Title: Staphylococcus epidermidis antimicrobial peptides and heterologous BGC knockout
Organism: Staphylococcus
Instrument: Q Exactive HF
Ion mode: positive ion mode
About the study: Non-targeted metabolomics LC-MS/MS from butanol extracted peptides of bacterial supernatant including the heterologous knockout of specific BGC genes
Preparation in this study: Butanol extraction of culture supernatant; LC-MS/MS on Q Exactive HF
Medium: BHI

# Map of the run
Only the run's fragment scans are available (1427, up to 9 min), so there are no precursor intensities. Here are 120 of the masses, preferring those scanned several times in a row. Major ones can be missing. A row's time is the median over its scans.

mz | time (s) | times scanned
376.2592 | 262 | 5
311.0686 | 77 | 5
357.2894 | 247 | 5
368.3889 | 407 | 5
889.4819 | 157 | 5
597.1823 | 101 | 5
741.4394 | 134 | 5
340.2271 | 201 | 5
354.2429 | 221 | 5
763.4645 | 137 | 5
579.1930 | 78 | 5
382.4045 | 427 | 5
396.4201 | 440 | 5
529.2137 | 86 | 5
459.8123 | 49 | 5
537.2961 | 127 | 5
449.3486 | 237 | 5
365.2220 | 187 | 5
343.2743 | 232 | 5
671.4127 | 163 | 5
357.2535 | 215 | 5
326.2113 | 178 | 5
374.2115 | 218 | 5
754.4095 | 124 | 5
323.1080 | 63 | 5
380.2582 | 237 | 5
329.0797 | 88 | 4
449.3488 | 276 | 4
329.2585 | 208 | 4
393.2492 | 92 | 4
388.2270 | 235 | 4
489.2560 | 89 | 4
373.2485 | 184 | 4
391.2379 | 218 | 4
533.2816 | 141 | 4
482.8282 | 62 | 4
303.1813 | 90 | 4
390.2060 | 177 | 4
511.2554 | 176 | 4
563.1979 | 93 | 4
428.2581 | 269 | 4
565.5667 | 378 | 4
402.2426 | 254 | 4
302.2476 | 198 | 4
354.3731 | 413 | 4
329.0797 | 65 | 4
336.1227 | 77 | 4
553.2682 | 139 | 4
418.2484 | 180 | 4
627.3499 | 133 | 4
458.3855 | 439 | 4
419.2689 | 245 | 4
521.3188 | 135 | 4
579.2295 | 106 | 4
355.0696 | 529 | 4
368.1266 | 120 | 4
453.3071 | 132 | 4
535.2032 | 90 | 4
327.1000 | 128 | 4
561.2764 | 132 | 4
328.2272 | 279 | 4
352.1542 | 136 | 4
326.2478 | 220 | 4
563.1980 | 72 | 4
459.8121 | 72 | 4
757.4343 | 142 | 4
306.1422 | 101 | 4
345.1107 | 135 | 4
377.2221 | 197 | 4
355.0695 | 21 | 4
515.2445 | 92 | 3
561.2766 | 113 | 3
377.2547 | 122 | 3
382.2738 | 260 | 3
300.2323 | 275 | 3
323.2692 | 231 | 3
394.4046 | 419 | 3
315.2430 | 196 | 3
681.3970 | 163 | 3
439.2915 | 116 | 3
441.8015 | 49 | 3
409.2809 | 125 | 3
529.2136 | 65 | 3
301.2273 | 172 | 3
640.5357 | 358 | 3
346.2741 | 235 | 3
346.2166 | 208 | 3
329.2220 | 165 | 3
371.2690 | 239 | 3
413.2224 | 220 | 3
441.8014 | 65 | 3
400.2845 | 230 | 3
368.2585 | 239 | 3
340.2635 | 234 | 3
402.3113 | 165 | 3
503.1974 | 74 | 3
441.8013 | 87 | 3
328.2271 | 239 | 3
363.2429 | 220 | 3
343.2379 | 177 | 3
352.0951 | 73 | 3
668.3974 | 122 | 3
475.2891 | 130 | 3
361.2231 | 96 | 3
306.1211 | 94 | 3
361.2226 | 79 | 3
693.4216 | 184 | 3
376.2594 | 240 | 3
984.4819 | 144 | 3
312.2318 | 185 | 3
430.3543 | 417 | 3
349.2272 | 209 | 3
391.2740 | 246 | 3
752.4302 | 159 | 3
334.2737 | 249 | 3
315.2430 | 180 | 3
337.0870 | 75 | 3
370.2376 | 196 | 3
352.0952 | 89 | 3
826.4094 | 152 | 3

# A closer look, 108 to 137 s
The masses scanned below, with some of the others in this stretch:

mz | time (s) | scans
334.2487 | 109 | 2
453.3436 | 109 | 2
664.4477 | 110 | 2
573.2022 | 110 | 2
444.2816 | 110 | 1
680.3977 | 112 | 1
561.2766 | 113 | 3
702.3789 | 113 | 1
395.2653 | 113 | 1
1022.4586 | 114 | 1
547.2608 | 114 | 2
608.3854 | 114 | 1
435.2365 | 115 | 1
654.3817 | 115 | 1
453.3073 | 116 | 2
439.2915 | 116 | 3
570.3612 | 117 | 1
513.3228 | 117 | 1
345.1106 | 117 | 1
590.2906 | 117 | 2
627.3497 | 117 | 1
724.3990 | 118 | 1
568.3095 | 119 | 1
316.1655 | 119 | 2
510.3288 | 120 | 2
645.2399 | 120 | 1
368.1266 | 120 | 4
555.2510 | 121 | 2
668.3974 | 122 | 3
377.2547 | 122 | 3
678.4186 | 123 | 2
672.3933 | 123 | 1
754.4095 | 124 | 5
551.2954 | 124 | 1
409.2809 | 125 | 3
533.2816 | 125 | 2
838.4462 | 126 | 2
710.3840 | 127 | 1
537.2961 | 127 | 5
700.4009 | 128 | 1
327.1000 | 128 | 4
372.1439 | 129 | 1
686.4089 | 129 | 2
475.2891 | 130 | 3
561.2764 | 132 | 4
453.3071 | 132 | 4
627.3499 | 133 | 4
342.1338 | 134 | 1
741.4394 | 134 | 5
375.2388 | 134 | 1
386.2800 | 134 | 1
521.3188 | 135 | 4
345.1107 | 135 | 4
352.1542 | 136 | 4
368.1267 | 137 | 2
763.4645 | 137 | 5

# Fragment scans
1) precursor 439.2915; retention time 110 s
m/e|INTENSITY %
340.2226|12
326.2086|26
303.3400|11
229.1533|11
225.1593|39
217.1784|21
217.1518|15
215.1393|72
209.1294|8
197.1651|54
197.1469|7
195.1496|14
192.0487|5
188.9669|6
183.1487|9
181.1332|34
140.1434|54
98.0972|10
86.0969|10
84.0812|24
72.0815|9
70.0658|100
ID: Likely formula C22H38N4O5 ([M+H]+, ion C22H39N4O5+). Confidence 0.92. Likely class: Carboxylic acids and derivatives.
Fragment ions:
  m/z 70.0658 C4H8N+
  m/z 72.0815 C4H10N+
  m/z 84.0812 C5H10N+
  m/z 86.0969 C5H12N+
  m/z 98.0972 C6H12N+
  m/z 140.1434 C9H18N+
  m/z 181.1332 C10H17N2O+
  m/z 183.1487 C10H19N2O+
  m/z 195.1496 C11H19N2O+
  m/z 197.1651 C11H21N2O+
  m/z 209.1294 C11H17N2O2+
  m/z 215.1393 C10H19N2O3+
  m/z 326.2086 C16H28N3O4+ (C6H11NO lost)

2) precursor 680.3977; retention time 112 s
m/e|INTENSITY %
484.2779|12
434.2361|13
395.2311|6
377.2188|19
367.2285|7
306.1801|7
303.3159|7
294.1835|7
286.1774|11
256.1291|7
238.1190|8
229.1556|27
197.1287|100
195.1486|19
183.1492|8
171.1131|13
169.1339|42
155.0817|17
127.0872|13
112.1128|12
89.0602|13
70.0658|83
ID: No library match. Formula: undetermined. Low-mass fragments fit 171.1131 C8H15N2O2+, 169.1339 C9H17N2O+, 155.0817 C7H11N2O2+, 127.0872 C6H11N2O+, 112.1128 C7H14N+, 89.0602 C4H9O2+, 70.0658 C4H8N+.

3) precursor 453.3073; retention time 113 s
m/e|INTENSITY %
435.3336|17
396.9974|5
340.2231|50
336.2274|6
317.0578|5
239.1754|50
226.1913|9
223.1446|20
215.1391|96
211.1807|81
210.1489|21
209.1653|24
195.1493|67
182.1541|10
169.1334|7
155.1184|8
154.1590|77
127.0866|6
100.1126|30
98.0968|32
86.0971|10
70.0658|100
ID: Likely formula C23H40N4O5 ([M+H]+, ion C23H41N4O5+). Confidence 0.91.
Fragment ions:
  m/z 70.0658 C4H8N+
  m/z 86.0971 C5H12N+
  m/z 98.0968 C6H12N+
  m/z 100.1126 C6H14N+
  m/z 127.0866 C6H11N2O+
  m/z 154.1590 C10H20N+
  m/z 155.1184 C8H15N2O+
  m/z 169.1334 C9H17N2O+
  m/z 182.1541 C11H20NO+
  m/z 195.1493 C11H19N2O+
  m/z 209.1653 C12H21N2O+
  m/z 210.1489 C12H20NO2+
  m/z 211.1807 C12H23N2O+
  m/z 215.1391 C10H19N2O3+
  m/z 223.1446 C12H19N2O2+
  m/z 226.1913 C12H24N3O+
  m/z 239.1754 C13H23N2O2+
  m/z 340.2231 C17H30N3O4+ (C6H11NO lost)

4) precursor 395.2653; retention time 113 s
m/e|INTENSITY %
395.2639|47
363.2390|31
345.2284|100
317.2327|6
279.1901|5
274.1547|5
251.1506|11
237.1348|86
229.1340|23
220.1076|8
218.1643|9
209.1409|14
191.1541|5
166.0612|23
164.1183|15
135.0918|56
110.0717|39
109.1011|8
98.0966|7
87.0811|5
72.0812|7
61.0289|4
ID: Likely formula C20H34N4O4 ([M+H]+, ion C20H35N4O4+). Confidence 0.95.
Fragment ions:
  m/z 61.0289 C2H5O2+
  m/z 72.0812 C4H10N+
  m/z 87.0811 C5H11O+
  m/z 98.0966 C6H12N+
  m/z 109.1011 C8H13+
  m/z 110.0717 C5H8N3+
  m/z 135.0918 C8H11N2+
  m/z 164.1183 C9H14N3+
  m/z 166.0612 C7H8N3O2+
  m/z 191.1541 C12H19N2+
  m/z 209.1409 C10H17N4O+ (C10H18O3 lost)
  m/z 237.1348 C11H17N4O2+ (C9H18O2 lost)
  m/z 251.1506 C12H19N4O2+ (C8H16O2 lost)
  m/z 345.2284 C19H29N4O2+
  m/z 363.2390 C19H31N4O3+ (CH4O lost)
  m/z 395.2639 precursor

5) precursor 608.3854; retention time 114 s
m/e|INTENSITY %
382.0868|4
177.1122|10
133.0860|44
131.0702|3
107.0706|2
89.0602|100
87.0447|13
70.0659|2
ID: C26H54O14, seen as [M+NH4]+; assigned to HO-PEG13-OH, OCCOCCOCCOCCOCCOCCOCCOCCOCCOCCOCCOCCOCCO. Confidence 0.97. Likely class: Organooxygen compounds.
Ranked candidates for C26H54O14 [M+NH4]+:
  HO-PEG13-OH, OCCOCCOCCOCCOCCOCCOCCOCCOCCOCCOCCOCCOCCO (97%)
  something else (3%)
Fragment ions:
  m/z 87.0447 C4H7O2+
  m/z 89.0602 C4H9O2+ (piece *CCOCCO)
  m/z 133.0860 C6H13O3+ (piece *CCOCCOCCO)
  m/z 177.1122 C8H17O4+ (piece *CCOCCOCCOCCO)

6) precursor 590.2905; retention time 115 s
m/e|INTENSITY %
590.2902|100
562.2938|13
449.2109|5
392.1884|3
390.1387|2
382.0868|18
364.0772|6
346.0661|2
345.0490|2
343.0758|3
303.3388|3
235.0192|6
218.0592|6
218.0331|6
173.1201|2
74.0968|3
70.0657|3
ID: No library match. Formula: undetermined. Low-mass fragments fit 74.0968 C4H12N+, 70.0657 C4H8N+.

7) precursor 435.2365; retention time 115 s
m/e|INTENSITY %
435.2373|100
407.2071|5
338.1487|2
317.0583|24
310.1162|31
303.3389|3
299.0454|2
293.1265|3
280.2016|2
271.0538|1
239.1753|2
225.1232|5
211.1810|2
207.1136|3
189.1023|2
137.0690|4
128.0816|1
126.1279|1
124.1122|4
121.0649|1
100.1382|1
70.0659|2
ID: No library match. Formula: undetermined. Mass differences fit C2H4 to 407.2071. Low-mass fragments fit 124.1122 C8H14N+.

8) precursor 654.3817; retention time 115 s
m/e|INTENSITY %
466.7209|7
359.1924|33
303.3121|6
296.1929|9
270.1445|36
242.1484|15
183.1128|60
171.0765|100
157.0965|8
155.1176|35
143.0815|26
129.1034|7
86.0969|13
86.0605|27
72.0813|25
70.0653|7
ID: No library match. Formula: undetermined. Low-mass fragments fit 171.0765 C7H11N2O3+, 143.0815 C6H11N2O2+, 86.0969 C5H12N+, 86.0605 C4H8NO+, 72.0813 C4H10N+, 70.0653 C4H8N+.

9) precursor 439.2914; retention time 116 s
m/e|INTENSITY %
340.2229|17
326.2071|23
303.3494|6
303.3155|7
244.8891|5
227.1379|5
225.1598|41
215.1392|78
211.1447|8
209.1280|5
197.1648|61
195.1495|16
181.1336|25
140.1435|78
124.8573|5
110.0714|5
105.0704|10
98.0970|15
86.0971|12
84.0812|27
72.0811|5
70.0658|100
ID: Likely formula C22H38N4O5 ([M+H]+, ion C22H39N4O5+). Confidence 0.93. Likely class: Carboxylic acids and derivatives.
Fragment ions:
  m/z 70.0658 C4H8N+
  m/z 72.0811 C4H10N+
  m/z 84.0812 C5H10N+
  m/z 86.0971 C5H12N+
  m/z 98.0970 C6H12N+
  m/z 105.0704 C8H9+
  m/z 110.0714 C5H8N3+
  m/z 140.1435 C9H18N+
  m/z 181.1336 C10H17N2O+
  m/z 195.1495 C11H19N2O+
  m/z 197.1648 C11H21N2O+
  m/z 209.1280 C11H17N2O2+
  m/z 211.1447 C11H19N2O2+
  m/z 215.1392 C10H19N2O3+
  m/z 225.1598 C12H21N2O2+

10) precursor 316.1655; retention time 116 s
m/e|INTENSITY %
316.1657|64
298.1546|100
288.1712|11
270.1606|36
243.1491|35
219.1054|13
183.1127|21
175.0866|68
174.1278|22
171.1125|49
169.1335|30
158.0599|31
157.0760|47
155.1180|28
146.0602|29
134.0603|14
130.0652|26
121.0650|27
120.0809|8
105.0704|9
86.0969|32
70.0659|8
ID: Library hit: CC(C)CC1NC(=O)C2CC3(O)c4ccccc4NC3N2C1=O; C17H21N3O3; [M+H]+. No standard was run, so an isomer is possible. Belongs to Organoheterocyclic compounds > Indoles and derivatives.
Fragment ions:
  m/z 86.0969 C5H12N+
  m/z 120.0809 C8H10N+ (C9H12N2O3 lost)
  m/z 130.0652 C9H8N+ (C8H14N2O3 lost)
  m/z 134.0603 C8H8NO+ (C9H14N2O2 lost)
  m/z 146.0602 C9H8NO+ (C8H14N2O2 lost)
  m/z 155.1180 C8H15N2O+ (C9H7NO2 lost)
  m/z 157.0760 C10H9N2+ (C7H13NO3 lost)
  m/z 158.0599 C10H8NO+ (C7H14N2O2 lost)
  m/z 171.1125 C8H15N2O2+ (C9H7NO lost)
  m/z 175.0866 C10H11N2O+ (C7H11NO2 lost)
  m/z 183.1127 C9H15N2O2+ (C8H7NO lost)
  m/z 243.1491 C15H19N2O+ (C2H3NO2 lost)
  m/z 270.1606 C16H20N3O+ (CH2O2 lost)
  m/z 288.1712 C16H22N3O2+ (CO lost)
  m/z 316.1657 precursor

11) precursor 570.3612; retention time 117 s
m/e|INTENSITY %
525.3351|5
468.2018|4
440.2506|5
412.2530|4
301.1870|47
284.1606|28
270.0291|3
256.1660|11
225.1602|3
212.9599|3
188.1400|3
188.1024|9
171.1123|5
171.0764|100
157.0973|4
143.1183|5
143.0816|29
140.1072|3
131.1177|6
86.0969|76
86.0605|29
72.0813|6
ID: Best ion formula, uncertain: C26H48N7O7+. Confidence 0.65.
Fragment ions:
  m/z 72.0813 C4H10N+
  m/z 86.0605 C4H8NO+
  m/z 86.0969 C5H12N+
  m/z 131.1177 C6H15N2O+
  m/z 143.0816 C6H11N2O2+
  m/z 143.1183 C7H15N2O+
  m/z 157.0973 C7H13N2O2+
  m/z 171.0764 C7H11N2O3+
  m/z 256.1660 C12H22N3O3+
  m/z 284.1606 C13H22N3O4+
  m/z 301.1870 C13H25N4O4+
  m/z 440.2506 C20H34N5O6+ (C6H14N2O lost)

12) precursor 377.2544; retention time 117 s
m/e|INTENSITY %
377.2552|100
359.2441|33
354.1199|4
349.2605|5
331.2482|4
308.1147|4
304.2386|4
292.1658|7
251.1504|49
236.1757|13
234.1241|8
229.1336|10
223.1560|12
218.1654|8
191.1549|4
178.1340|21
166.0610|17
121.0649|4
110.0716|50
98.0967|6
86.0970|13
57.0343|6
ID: The ion is C20H33N4O3+. Confidence 0.99.
Fragment ions:
  m/z 57.0343 C3H5O+
  m/z 86.0970 C5H12N+
  m/z 98.0967 C6H12N+
  m/z 110.0716 C5H8N3+
  m/z 121.0649 C8H9O+
  m/z 166.0610 C7H8N3O2+
  m/z 178.1340 C10H16N3+ (C10H17NO3 lost)
  m/z 191.1549 C12H19N2+ (C8H14N2O3 lost)
  m/z 218.1654 C13H20N3+ (C7H13NO3 lost)
  m/z 223.1560 C11H19N4O+ (C9H14O2 lost)
  m/z 229.1336 C14H17N2O+ (C6H16N2O2 lost)
  m/z 234.1241 C12H16N3O2+ (C8H17NO lost)
  m/z 236.1757 C13H22N3O+ (C7H11NO2 lost)
  m/z 251.1504 C12H19N4O2+ (C8H14O lost)
  m/z 292.1658 C15H22N3O3+ (C5H11N lost)
  m/z 304.2386 C18H30N3O+ (C2H3NO2 lost)
  m/z 349.2605 C19H33N4O2+ (CO lost)
  m/z 359.2441 C20H31N4O2+ (H2O lost)
  m/z 377.2552 precursor

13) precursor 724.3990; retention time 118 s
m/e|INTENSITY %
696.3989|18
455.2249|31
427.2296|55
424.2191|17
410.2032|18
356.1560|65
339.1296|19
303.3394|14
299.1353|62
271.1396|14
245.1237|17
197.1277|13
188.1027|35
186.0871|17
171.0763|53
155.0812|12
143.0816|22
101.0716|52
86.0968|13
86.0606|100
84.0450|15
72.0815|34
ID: Ion C41H51FN7O4+; neutral C41H50FN7O4, RDBE 20; structure open.
Fragment ions:
  m/z 72.0815 C4H10N+
  m/z 84.0450 C4H6NO+
  m/z 86.0606 C4H8NO+
  m/z 86.0968 C5H12N+
  m/z 101.0716 C4H9N2O+
  m/z 143.0816 C6H11N2O2+
  m/z 155.0812 C7H11N2O2+
  m/z 171.0763 C7H11N2O3+
  m/z 186.0871 C7H12N3O3+
  m/z 188.1027 C7H14N3O3+
  m/z 197.1277 C8H15N5O+•
  m/z 245.1237 C7H15N7O3+•
  m/z 299.1353 C10H17N7O4+•
  m/z 339.1296 C23H16FN2+
  m/z 356.1560 C23H19FN3+
  m/z 410.2032 C27H25FN3+
  m/z 424.2191 C28H27FN3+

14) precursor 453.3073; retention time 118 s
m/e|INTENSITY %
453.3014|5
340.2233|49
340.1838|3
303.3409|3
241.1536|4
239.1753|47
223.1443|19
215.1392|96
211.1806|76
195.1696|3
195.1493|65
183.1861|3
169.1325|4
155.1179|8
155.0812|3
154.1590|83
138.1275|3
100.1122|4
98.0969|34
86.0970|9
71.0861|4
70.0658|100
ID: Likely formula C23H40N4O5 ([M+H]+, ion C23H41N4O5+). Confidence 0.94.
Fragment ions:
  m/z 70.0658 C4H8N+
  m/z 86.0970 C5H12N+
  m/z 98.0969 C6H12N+
  m/z 100.1122 C6H14N+
  m/z 154.1590 C10H20N+
  m/z 155.1179 C8H15N2O+
  m/z 195.1493 C11H19N2O+
  m/z 211.1806 C12H23N2O+
  m/z 215.1392 C10H19N2O3+
  m/z 223.1443 C12H19N2O2+
  m/z 239.1753 C13H23N2O2+
  m/z 340.2233 C17H30N3O4+ (C6H11NO lost)

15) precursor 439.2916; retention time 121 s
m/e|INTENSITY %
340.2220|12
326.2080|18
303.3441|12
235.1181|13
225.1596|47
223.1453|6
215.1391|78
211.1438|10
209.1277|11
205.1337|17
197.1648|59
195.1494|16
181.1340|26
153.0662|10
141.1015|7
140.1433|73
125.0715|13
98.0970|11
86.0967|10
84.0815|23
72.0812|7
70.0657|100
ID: Likely formula C22H38N4O5 ([M+H]+, ion C22H39N4O5+). Confidence 0.92. Likely class: Carboxylic acids and derivatives.
Fragment ions:
  m/z 70.0657 C4H8N+
  m/z 72.0812 C4H10N+
  m/z 84.0815 C5H10N+
  m/z 86.0967 C5H12N+
  m/z 98.0970 C6H12N+
  m/z 125.0715 C6H9N2O+
  m/z 140.1433 C9H18N+
  m/z 153.0662 C7H9N2O2+
  m/z 181.1340 C10H17N2O+
  m/z 195.1494 C11H19N2O+
  m/z 197.1648 C11H21N2O+
  m/z 205.1337 C12H17N2O+
  m/z 211.1438 C11H19N2O2+
  m/z 215.1391 C10H19N2O3+
  m/z 223.1453 C12H19N2O2+
  m/z 225.1596 C12H21N2O2+
  m/z 326.2080 C16H28N3O4+ (C6H11NO lost)

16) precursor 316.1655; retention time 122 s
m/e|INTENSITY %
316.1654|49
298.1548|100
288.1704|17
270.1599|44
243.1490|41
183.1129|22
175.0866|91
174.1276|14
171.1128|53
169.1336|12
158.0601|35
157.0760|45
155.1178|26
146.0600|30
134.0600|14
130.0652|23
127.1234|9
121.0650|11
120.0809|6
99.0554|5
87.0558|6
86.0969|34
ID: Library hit: CC(C)CC1NC(=O)C2CC3(O)c4ccccc4NC3N2C1=O; C17H21N3O3; [M+H]+. A positional isomer or stereoisomer could give the same spectrum. Class: Indoles and derivatives.
Fragment ions:
  m/z 86.0969 C5H12N+
  m/z 120.0809 C8H10N+ (C9H12N2O3 lost)
  m/z 127.1234 C7H15N2+ (C10H7NO3 lost)
  m/z 130.0652 C9H8N+ (C8H14N2O3 lost)
  m/z 134.0600 C8H8NO+ (C9H14N2O2 lost)
  m/z 146.0600 C9H8NO+ (C8H14N2O2 lost)
  m/z 155.1178 C8H15N2O+ (C9H7NO2 lost)
  m/z 157.0760 C10H9N2+ (C7H13NO3 lost)
  m/z 158.0601 C10H8NO+ (C7H14N2O2 lost)
  m/z 171.1128 C8H15N2O2+ (C9H7NO lost)
  m/z 175.0866 C10H11N2O+ (C7H11NO2 lost)
  m/z 183.1129 C9H15N2O2+ (C8H7NO lost)
  m/z 243.1490 C15H19N2O+ (C2H3NO2 lost)
  m/z 270.1599 C16H20N3O+ (CH2O2 lost)
  m/z 288.1704 C16H22N3O2+ (CO lost)
  m/z 298.1548 C17H20N3O2+ (H2O lost)
  m/z 316.1654 precursor

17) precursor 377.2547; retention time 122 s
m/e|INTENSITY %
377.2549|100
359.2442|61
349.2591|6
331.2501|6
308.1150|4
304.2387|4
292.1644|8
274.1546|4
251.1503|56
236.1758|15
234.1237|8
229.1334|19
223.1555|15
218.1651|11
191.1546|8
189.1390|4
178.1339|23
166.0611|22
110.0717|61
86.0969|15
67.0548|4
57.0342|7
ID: The ion is C20H33N4O3+. Confidence 0.99.
Fragment ions:
  m/z 57.0342 C3H5O+
  m/z 67.0548 C5H7+
  m/z 86.0969 C5H12N+
  m/z 110.0717 C5H8N3+
  m/z 166.0611 C7H8N3O2+
  m/z 178.1339 C10H16N3+ (C10H17NO3 lost)
  m/z 189.1390 C12H17N2+ (C8H16N2O3 lost)
  m/z 191.1546 C12H19N2+ (C8H14N2O3 lost)
  m/z 218.1651 C13H20N3+ (C7H13NO3 lost)
  m/z 223.1555 C11H19N4O+ (C9H14O2 lost)
  m/z 229.1334 C14H17N2O+ (C6H16N2O2 lost)
  m/z 234.1237 C12H16N3O2+ (C8H17NO lost)
  m/z 236.1758 C13H22N3O+ (C7H11NO2 lost)
  m/z 251.1503 C12H19N4O2+ (C8H14O lost)
  m/z 304.2387 C18H30N3O+ (C2H3NO2 lost)
  m/z 331.2501 C19H31N4O+ (CH2O2 lost)
  m/z 359.2442 C20H31N4O2+ (H2O lost)
  m/z 377.2549 precursor

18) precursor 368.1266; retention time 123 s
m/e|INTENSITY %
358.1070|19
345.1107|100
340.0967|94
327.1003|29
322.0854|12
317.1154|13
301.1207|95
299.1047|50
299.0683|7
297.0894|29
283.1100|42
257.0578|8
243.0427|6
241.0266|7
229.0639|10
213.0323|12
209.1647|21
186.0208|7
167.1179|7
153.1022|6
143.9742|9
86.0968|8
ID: Likely iron adduct ion: FeC15H26N3O4+. Confidence 0.84.

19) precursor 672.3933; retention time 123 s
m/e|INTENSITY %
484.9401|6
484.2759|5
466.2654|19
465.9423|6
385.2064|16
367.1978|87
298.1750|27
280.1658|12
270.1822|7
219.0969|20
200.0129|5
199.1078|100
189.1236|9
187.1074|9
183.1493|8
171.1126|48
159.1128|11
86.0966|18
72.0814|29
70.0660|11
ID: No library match. Formula: undetermined. Low-mass fragments fit 159.1128 C7H15N2O2+, 86.0966 C5H12N+, 72.0814 C4H10N+.

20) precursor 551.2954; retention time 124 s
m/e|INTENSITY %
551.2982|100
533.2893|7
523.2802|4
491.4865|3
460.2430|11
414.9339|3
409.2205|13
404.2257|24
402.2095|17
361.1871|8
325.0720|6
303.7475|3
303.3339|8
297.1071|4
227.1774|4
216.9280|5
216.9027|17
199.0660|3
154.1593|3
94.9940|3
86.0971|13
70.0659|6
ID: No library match. Formula: undetermined. Low-mass fragments fit 154.1593 C10H20N+, 86.0971 C5H12N+.

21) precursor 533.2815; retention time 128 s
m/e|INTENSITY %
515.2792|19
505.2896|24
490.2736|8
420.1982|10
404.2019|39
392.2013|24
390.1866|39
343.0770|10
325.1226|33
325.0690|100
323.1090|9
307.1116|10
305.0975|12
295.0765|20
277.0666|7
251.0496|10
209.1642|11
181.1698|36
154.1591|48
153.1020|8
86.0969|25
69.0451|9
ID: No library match. Formula: undetermined. Low-mass fragments fit 154.1591 C10H20N+, 86.0969 C5H12N+, 69.0451 C3H5N2+.

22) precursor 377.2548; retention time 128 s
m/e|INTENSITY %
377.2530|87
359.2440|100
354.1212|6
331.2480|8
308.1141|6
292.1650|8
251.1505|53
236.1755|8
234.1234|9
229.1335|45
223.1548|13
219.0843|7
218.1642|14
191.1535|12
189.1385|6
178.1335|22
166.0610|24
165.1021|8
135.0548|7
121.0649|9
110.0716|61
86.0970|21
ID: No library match. Tentative formulas, best first: C20H33N4O3+ 0.98. If right, neutral C20H32N4O3, [M+H]+. Assuming C20H33N4O3+: peaks explained: 359.2440 C20H31N4O2+, 251.1505 C12H19N4O2+, 236.1755 C13H22N3O+, 234.1234 C12H16N3O2+, 229.1335 C14H17N2O+, 189.1385 C12H17N2+, 178.1335 C10H16N3+, 166.0610 C7H8N3O2+, 165.1021 C9H13N2O+, 135.0548 C7H7N2O+, 121.0649 C8H9O+, 110.0716 C5H8N3+, 86.0970 C5H12N+.

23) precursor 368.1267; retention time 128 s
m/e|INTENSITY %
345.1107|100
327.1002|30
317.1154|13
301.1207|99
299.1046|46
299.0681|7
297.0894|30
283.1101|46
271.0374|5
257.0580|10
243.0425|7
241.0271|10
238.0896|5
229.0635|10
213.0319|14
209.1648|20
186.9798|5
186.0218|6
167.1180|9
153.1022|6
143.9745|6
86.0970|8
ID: Likely iron adduct ion: FeC15H26N3O4+. Confidence 0.84.

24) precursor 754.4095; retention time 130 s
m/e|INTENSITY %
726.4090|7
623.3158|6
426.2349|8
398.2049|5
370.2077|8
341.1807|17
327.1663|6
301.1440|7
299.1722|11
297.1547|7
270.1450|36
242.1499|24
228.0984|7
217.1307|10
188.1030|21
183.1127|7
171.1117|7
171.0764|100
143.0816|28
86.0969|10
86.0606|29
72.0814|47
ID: Likely formula C33H55N9O11 ([M+H]+, ion C33H56N9O11+). Confidence 0.80.
Fragment ions:
  m/z 72.0814 C4H10N+
  m/z 86.0606 C4H8NO+
  m/z 86.0969 C5H12N+
  m/z 143.0816 C6H11N2O2+
  m/z 171.0764 C7H11N2O3+
  m/z 183.1127 C9H15N2O2+
  m/z 188.1030 C7H14N3O3+
  m/z 217.1307 C8H17N4O3+
  m/z 228.0984 C9H14N3O4+
  m/z 242.1499 C11H20N3O3+
  m/z 270.1450 C12H20N3O4+
  m/z 297.1547 C12H25O8+
  m/z 299.1722 C13H23N4O4+
  m/z 301.1440 C18H21O4+
  m/z 341.1807 C14H29O9+
  m/z 370.2077 C15H32NO9+
  m/z 623.3158 C27H43N8O9+ (C6H13NO2 lost)

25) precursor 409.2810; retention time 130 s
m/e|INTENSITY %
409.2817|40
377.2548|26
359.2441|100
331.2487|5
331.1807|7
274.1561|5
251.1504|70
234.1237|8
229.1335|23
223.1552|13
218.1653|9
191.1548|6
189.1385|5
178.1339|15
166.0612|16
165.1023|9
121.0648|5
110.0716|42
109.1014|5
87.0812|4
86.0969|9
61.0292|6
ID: Best ion formula, uncertain: C21H37N4O4+. Confidence 0.62.
Fragment ions:
  m/z 61.0292 C2H5O2+
  m/z 86.0969 C5H12N+
  m/z 87.0812 C5H11O+
  m/z 109.1014 C8H13+
  m/z 110.0716 C5H8N3+
  m/z 121.0648 C8H9O+
  m/z 165.1023 C9H13N2O+
  m/z 166.0612 C7H8N3O2+
  m/z 178.1339 C10H16N3+
  m/z 189.1385 C12H17N2+
  m/z 191.1548 C12H19N2+
  m/z 218.1653 C13H20N3+ (C8H17NO4 lost)
  m/z 223.1552 C11H19N4O+ (C10H18O3 lost)
  m/z 234.1237 C12H16N3O2+ (C9H21NO2 lost)
  m/z 251.1504 C12H19N4O2+ (C9H18O2 lost)
  m/z 359.2441 C20H31N4O2+
  m/z 377.2548 C20H33N4O3+ (CH4O lost)
  m/z 409.2817 precursor

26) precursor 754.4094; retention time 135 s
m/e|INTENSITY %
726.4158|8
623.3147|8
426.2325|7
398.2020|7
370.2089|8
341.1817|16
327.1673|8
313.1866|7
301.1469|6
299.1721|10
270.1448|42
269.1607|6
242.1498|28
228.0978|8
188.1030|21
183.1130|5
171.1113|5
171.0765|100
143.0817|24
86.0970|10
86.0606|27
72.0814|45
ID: Likely formula C33H55N9O11 ([M+H]+, ion C33H56N9O11+). Confidence 0.80.
Fragment ions:
  m/z 72.0814 C4H10N+
  m/z 86.0606 C4H8NO+
  m/z 86.0970 C5H12N+
  m/z 143.0817 C6H11N2O2+
  m/z 171.0765 C7H11N2O3+
  m/z 183.1130 C9H15N2O2+
  m/z 188.1030 C7H14N3O3+
  m/z 228.0978 C9H14N3O4+
  m/z 242.1498 C11H20N3O3+
  m/z 270.1448 C12H20N3O4+
  m/z 299.1721 C13H23N4O4+
  m/z 301.1469 C7H21N6O7+
  m/z 313.1866 C13H29O8+
  m/z 327.1673 C14H23N4O5+
  m/z 341.1817 C14H29O9+
  m/z 426.2325 C14H32N7O8+
  m/z 623.3147 C27H43N8O9+ (C6H13NO2 lost)
  m/z 726.4158 C32H56N9O10+ (CO lost)

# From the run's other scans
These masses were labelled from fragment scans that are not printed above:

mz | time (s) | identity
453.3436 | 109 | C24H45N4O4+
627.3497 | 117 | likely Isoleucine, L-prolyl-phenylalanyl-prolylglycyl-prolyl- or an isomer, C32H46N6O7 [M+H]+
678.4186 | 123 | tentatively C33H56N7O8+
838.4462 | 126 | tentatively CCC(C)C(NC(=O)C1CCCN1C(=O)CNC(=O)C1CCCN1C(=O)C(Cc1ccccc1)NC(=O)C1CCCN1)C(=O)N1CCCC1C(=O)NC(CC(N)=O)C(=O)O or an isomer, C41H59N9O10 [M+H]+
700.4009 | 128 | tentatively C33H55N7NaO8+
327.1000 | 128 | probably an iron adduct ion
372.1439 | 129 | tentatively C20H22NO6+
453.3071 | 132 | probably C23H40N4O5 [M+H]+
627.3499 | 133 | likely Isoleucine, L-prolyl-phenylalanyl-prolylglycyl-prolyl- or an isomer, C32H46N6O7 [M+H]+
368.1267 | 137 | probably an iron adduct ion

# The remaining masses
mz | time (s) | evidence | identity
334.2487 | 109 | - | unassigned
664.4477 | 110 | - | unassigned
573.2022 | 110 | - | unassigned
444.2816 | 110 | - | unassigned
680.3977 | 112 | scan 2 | unassigned
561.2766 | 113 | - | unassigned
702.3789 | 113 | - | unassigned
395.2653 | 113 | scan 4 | probably C20H34N4O4 [M+H]+
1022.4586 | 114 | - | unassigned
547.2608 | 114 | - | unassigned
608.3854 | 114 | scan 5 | HO-PEG13-OH, C26H54O14 [M+NH4]+, usually a lab contaminant
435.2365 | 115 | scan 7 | unassigned
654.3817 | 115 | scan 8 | unassigned
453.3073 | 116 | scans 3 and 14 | probably C23H40N4O5 [M+H]+
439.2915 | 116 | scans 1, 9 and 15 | probably C22H38N4O5 [M+H]+
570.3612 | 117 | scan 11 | tentatively C26H48N7O7+
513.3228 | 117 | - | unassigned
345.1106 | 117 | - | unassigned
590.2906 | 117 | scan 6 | unassigned
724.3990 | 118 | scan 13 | C41H51FN7O4+
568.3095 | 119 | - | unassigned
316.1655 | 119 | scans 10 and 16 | putatively CC(C)CC1NC(=O)C2CC3(O)c4ccccc4NC3N2C1=O or an isomer, C17H21N3O3 [M+H]+
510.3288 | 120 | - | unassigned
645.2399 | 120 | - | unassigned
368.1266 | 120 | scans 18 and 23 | probably an iron adduct ion
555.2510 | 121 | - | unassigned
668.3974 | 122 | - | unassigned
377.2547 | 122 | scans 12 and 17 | C20H33N4O3+
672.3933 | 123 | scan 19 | unassigned
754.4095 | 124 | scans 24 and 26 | probably C33H55N9O11 [M+H]+
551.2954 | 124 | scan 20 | unassigned
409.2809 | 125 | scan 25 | tentatively C21H37N4O4+
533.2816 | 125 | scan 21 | unassigned
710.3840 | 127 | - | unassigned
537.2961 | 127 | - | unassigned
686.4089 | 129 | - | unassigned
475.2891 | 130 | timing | probably [M+Na]+ of the molecule that gives 453.3071 (C23H40N4O5)
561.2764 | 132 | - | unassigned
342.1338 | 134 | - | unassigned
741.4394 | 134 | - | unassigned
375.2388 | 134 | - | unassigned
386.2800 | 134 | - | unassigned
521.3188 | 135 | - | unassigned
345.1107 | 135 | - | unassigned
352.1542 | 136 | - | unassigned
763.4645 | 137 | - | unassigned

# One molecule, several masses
- At 132 s, 2 masses probably come from one molecule, C23H40N4O5: 453.3071 [M+H]+ and 475.2891 [M+Na]+.